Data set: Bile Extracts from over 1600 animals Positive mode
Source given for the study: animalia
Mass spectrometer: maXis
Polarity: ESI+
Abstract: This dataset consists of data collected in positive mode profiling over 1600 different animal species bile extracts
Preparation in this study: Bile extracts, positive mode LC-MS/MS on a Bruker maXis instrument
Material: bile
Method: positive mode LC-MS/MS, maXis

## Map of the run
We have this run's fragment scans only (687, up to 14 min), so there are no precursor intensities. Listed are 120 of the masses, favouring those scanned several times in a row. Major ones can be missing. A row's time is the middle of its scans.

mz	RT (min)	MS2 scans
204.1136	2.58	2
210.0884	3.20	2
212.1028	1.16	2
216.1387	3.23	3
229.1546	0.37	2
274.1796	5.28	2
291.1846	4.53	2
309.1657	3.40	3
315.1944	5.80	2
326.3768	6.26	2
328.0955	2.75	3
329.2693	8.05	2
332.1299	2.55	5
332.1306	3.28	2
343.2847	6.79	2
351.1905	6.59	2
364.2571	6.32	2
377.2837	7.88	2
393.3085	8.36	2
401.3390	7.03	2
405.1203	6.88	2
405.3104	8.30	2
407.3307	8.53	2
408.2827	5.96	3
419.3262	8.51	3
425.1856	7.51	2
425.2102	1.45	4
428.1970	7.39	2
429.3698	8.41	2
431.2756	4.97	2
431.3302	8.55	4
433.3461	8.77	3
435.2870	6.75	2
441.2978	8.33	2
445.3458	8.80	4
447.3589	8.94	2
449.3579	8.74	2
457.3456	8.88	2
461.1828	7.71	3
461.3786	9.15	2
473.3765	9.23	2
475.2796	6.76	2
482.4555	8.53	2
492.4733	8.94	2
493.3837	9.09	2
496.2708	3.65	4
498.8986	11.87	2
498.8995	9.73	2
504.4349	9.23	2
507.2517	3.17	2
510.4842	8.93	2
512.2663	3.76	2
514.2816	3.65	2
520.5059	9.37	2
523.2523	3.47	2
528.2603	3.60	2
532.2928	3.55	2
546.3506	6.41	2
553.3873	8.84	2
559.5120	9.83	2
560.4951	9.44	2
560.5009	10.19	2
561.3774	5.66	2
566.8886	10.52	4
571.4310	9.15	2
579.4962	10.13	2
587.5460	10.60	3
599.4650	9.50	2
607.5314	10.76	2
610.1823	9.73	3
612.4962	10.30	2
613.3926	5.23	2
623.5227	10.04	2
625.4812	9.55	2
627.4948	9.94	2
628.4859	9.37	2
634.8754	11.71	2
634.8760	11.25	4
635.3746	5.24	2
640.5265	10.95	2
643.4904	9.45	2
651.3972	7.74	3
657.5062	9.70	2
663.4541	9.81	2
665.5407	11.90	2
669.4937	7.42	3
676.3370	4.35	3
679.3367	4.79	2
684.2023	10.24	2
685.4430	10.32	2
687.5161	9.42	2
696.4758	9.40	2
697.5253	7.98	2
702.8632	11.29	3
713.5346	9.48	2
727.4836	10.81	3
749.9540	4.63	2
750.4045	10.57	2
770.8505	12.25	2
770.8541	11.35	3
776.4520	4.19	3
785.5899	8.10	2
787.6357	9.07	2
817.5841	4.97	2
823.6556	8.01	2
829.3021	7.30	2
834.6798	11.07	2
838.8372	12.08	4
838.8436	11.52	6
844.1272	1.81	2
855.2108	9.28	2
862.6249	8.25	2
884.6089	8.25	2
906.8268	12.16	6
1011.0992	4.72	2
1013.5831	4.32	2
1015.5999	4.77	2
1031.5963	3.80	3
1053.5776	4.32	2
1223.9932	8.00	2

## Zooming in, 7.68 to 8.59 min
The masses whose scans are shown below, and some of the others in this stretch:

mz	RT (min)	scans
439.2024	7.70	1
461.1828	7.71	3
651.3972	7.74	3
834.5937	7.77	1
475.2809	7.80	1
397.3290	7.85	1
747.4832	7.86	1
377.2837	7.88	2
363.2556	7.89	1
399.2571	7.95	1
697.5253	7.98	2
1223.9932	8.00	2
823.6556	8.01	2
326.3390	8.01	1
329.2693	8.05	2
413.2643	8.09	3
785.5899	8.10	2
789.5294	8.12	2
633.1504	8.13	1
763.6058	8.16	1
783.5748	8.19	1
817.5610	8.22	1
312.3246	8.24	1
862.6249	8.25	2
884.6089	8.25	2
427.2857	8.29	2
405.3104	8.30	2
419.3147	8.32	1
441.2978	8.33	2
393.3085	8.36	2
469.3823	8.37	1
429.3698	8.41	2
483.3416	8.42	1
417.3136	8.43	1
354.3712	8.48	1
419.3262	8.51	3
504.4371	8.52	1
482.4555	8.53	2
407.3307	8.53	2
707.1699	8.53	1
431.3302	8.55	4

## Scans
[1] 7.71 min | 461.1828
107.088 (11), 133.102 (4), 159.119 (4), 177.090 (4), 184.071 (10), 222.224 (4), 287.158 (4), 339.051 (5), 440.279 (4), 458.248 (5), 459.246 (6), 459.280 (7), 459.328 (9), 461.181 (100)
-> By mass alone: 133.102 C10H13+.

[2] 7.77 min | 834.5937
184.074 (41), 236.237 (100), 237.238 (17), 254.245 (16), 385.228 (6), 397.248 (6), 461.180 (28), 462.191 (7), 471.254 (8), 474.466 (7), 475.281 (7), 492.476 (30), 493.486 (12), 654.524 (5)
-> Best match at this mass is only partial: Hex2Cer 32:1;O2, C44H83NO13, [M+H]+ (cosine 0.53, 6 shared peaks).

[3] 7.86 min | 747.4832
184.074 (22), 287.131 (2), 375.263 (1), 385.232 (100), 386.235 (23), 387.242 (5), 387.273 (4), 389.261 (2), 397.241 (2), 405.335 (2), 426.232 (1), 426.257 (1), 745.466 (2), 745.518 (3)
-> The ion is C44H68NaO8+. Estimated probability 0.96. Class: Benzene and substituted derivatives.
Annotated peaks: 385.232 C22H34NaO4+

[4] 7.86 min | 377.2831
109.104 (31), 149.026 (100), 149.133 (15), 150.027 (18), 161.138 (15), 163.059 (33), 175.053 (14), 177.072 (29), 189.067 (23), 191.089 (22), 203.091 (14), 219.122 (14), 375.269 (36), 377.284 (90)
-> By mass alone: 161.138 C6H17N4O+, 149.133 C11H17+.

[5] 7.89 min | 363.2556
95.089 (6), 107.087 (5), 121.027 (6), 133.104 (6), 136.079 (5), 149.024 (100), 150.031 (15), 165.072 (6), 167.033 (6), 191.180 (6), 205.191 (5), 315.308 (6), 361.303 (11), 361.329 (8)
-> Tentative composition C22H35O4+. A better scan would help confirm this. Estimated probability 0.56.
Annotated peaks: 107.087 C8H11+ | 121.027 C7H5O2+ | 149.024 C8H5O3+ | 167.033 C8H7O4+ | 191.180 C14H23+

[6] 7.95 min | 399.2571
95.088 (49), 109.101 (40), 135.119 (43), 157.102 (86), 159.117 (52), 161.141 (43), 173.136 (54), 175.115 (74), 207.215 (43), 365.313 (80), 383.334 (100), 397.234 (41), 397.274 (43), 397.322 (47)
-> By mass alone: 161.141 C6H17N4O+, 159.117 C12H15+, 157.102 C12H13+, 109.101 C8H13+.

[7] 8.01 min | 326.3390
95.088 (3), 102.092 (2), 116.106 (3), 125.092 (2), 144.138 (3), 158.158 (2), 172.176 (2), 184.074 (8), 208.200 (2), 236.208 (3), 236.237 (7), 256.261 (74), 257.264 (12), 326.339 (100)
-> [M+H]+ of C21H43NO; a weak lead is amylamine-C16:0, CCCCCCCCCCCCCCCC(=O)NCCCCC or something close to it. A better scan would help confirm this. Estimated probability 0.57.
Chance of each structure for C21H43NO [M+H]+: amylamine-C16:0, CCCCCCCCCCCCCCCC(=O)NCCCCC: 11% | something else: 89%
Annotated peaks: 256.261 C16H34NO+ loss of C5H10 | 326.339 C21H44NO+ precursor

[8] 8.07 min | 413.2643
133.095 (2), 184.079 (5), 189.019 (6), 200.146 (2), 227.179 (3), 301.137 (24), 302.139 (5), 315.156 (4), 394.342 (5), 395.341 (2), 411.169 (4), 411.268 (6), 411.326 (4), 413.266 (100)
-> Tentative composition C24H38NaO4+.

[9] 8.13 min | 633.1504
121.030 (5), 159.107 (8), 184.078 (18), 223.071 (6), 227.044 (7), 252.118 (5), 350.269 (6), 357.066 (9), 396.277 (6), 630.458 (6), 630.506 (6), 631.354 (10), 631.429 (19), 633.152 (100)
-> Likely siloxane background ion. A better scan would help confirm this. Estimated probability 0.93.

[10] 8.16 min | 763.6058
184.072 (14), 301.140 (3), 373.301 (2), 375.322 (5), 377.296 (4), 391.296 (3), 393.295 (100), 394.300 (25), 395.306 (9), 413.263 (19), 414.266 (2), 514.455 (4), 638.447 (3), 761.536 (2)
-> The ion is C44H84NaO8+. A better scan would help confirm this. Estimated probability 0.95.
Annotated peaks: 393.295 C22H42NaO4+

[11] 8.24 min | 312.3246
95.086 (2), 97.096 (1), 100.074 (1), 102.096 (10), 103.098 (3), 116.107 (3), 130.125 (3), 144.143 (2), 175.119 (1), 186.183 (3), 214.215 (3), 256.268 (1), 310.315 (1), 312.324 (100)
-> C20H42NO+; most likely C20H41NO as [M+H]+. No structure assigned.

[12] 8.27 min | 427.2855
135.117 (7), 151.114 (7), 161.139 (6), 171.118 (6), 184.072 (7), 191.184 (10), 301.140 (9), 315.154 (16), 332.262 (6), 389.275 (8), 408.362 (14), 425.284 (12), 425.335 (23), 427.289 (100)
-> By mass alone: 161.139 C6H17N4O+, 135.117 C10H15+.

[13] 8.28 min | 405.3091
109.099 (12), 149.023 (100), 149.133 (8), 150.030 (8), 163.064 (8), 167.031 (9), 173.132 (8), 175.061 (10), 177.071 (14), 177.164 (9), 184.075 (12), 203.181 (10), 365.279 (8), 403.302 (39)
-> By mass alone: 149.133 C11H17+.

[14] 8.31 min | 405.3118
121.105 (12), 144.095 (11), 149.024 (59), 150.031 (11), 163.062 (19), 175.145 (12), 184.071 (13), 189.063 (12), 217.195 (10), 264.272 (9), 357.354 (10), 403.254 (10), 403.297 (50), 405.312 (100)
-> Not annotated.

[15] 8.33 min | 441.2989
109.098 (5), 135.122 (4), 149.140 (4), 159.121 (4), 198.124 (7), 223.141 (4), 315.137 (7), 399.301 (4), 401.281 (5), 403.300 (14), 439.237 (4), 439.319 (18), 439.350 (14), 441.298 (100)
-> Tentative composition C26H42NaO4+. A better scan would help confirm this.

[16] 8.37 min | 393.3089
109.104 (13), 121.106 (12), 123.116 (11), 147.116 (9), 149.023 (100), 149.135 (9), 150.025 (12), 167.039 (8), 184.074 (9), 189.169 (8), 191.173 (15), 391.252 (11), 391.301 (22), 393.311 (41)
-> Tentative composition C26H42NaO+. Another ion of the same compound would help confirm this. Much of the strong signal is not assigned to this ion.

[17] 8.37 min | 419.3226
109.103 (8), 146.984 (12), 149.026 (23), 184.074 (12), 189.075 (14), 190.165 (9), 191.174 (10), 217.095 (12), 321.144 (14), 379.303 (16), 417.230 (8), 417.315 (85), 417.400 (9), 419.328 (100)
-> Unassigned.

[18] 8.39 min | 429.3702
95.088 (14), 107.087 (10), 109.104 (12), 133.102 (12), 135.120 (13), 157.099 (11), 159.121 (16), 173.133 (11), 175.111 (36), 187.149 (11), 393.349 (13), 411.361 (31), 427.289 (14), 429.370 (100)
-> [M+H]+ of C29H48O2; a weak lead is CCC(CCC(C)C1CCC2C3C(=O)C=C4CC(O)CCC4(C)C3CCC12C)C(C)C or something close to it. Estimated probability 0.50. Class: Steroids and steroid derivatives. A better scan would help confirm this.
Chance of each structure for C29H48O2 [M+H]+: CCC(CCC(C)C1CCC2C3C(=O)C=C4CC(O)CCC4(C)C3CCC12C)C(C)C: 31% | CCC(CCC(C)C1CCC2C3C(C=O)=C4CC(O)CCC4(C)C3CCC12C)C(C)C: 7% | Stigmastane-3,6-dione, CCC(CCC(C)C1CCC2C3CC(=O)C4CC(=O)CCC4(C)C3CCC12C)C(C)C: 5% | something else: 57%
Annotated peaks: 133.102 C10H13+ | 173.133 C13H17+ | 175.111 C12H15O+ | 187.149 C14H19+ | 393.349 C29H45+ loss of 2 H2O | 411.361 C29H47O+ loss of H2O | 429.370 C29H49O2+ precursor

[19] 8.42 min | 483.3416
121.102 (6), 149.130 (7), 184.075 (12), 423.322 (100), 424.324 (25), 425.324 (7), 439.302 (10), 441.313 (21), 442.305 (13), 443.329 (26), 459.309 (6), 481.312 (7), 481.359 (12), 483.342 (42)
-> Tentative composition C26H47N2O6+. Another ion of the same compound would help confirm this. Estimated probability 0.59.
Annotated peaks: 121.102 C9H13+ | 184.075 C12H10NO+ | 423.322 C24H43N2O4+ loss of C2H4O2 | 439.302 C25H43O6+ loss of CH4N2 | 483.342 C26H47N2O6+ precursor

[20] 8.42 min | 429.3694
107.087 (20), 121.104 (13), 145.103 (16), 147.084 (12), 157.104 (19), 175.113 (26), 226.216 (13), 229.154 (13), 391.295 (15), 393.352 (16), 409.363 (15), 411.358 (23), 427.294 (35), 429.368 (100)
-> Tentative composition C29H49O2+.

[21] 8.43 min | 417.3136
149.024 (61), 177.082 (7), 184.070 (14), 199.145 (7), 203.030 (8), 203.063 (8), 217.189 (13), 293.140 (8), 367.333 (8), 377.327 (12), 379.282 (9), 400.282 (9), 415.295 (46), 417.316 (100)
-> Formula candidates: C22H45N2O3S+ 0.15.

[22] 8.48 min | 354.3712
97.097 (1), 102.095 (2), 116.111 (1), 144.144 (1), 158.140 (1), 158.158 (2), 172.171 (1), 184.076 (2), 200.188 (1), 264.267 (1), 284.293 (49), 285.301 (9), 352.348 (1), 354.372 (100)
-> C23H48NO+; most likely C23H47NO as [M+H]+. No structure assigned. A better scan would help confirm this. Estimated probability 0.85.
Annotated peaks: 284.293 C18H38NO+ loss of C5H10 | 354.372 C23H48NO+ precursor

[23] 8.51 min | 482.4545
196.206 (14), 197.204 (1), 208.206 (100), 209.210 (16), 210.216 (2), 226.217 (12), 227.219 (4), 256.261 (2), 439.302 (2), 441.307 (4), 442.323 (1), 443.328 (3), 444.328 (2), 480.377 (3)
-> Probably Cer 30:1;O2, C30H59NO3, as [M+H]+. Estimated probability 0.70.
Annotated peaks: 196.206 C13H26N+ | 208.206 C14H26N+ | 226.217 C14H28NO+

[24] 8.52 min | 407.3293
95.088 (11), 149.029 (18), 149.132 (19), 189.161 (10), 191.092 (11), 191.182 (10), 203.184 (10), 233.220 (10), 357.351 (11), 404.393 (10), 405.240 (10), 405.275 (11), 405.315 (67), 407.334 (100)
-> By mass alone: 149.132 C11H17+.

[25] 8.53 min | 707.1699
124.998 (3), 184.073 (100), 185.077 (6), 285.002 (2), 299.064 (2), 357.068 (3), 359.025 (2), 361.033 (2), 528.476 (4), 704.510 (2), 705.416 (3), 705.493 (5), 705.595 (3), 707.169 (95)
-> Likely siloxane background ion. A better scan would help confirm this. Estimated probability 0.93.

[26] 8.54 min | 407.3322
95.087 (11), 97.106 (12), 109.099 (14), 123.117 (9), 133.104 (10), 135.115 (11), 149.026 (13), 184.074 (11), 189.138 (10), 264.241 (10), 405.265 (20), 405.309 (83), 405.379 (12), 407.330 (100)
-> By mass alone: 123.117 C9H15+.

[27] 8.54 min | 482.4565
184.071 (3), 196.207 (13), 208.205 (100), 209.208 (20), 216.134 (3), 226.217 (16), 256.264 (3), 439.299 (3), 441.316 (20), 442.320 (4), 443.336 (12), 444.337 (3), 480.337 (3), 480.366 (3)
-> Formula candidates: C30H60NO3+ 0.92. If right, neutral C30H59NO3, [M+H]+. If C30H60NO3+: assigned product ions: 226.217 C14H28NO+, 208.205 C14H26N+, 196.207 C13H26N+.

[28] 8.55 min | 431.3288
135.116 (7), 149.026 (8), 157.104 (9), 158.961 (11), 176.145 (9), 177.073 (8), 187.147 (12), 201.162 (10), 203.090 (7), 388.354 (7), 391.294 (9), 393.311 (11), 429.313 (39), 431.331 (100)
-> Formula candidates: C23H47N2O3S+ 0.09.

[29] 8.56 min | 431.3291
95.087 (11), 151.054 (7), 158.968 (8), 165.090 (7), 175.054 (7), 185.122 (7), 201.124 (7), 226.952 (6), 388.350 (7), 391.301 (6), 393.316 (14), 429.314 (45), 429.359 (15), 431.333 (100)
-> By mass alone: 95.087 C7H11+.

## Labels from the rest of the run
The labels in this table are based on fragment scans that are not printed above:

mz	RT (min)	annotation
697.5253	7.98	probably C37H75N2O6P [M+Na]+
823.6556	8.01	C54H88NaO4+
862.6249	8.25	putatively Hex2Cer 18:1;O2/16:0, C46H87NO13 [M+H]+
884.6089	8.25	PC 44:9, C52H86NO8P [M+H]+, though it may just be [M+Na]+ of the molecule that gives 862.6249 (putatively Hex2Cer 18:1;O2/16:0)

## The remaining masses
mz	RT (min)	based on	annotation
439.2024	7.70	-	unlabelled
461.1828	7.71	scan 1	unlabelled
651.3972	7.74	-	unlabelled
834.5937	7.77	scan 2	unlabelled
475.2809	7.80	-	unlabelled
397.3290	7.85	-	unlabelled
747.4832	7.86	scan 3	C44H68NaO8+
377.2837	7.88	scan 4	unlabelled
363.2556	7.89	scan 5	tentatively C22H35O4+
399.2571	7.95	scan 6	unlabelled
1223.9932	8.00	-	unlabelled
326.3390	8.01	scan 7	tentatively amylamine-C16:0 or an isomer, C21H43NO [M+H]+, usually a lab contaminant
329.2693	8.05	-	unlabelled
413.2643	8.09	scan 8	tentatively C24H38NaO4+
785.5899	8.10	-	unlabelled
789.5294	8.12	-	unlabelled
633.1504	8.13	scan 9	probably a siloxane background ion
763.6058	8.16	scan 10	probably C44H84NaO8+
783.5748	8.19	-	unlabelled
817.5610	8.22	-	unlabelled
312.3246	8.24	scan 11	probably C20H41NO [M+H]+
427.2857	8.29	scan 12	unlabelled
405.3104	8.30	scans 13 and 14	unlabelled
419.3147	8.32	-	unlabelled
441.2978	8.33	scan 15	tentatively C26H42NaO4+
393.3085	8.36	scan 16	tentatively C26H42NaO+ (the spectrum may be mixed)
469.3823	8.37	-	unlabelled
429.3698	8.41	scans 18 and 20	tentatively CCC(CCC(C)C1CCC2C3C(=O)C=C4CC(O)CCC4(C)C3CCC12C)C(C)C or an isomer, C29H48O2 [M+H]+
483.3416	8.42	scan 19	tentatively C26H47N2O6+
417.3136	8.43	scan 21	unlabelled
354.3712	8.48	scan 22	probably C23H47NO [M+H]+
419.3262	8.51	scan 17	unlabelled
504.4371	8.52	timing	probably [M+Na]+ of the molecule that gives 482.4555 (likely Cer 30:1;O2)
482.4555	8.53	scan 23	likely Cer 30:1;O2, C30H59NO3 [M+H]+
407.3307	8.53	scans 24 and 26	unlabelled
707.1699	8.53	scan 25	probably a siloxane background ion
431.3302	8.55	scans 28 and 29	unlabelled

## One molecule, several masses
- At 8.53 min, 2 masses probably come from one molecule, likely Cer 30:1;O2 (C30H59NO3): 482.4555 [M+H]+ and 504.4371 [M+Na]+.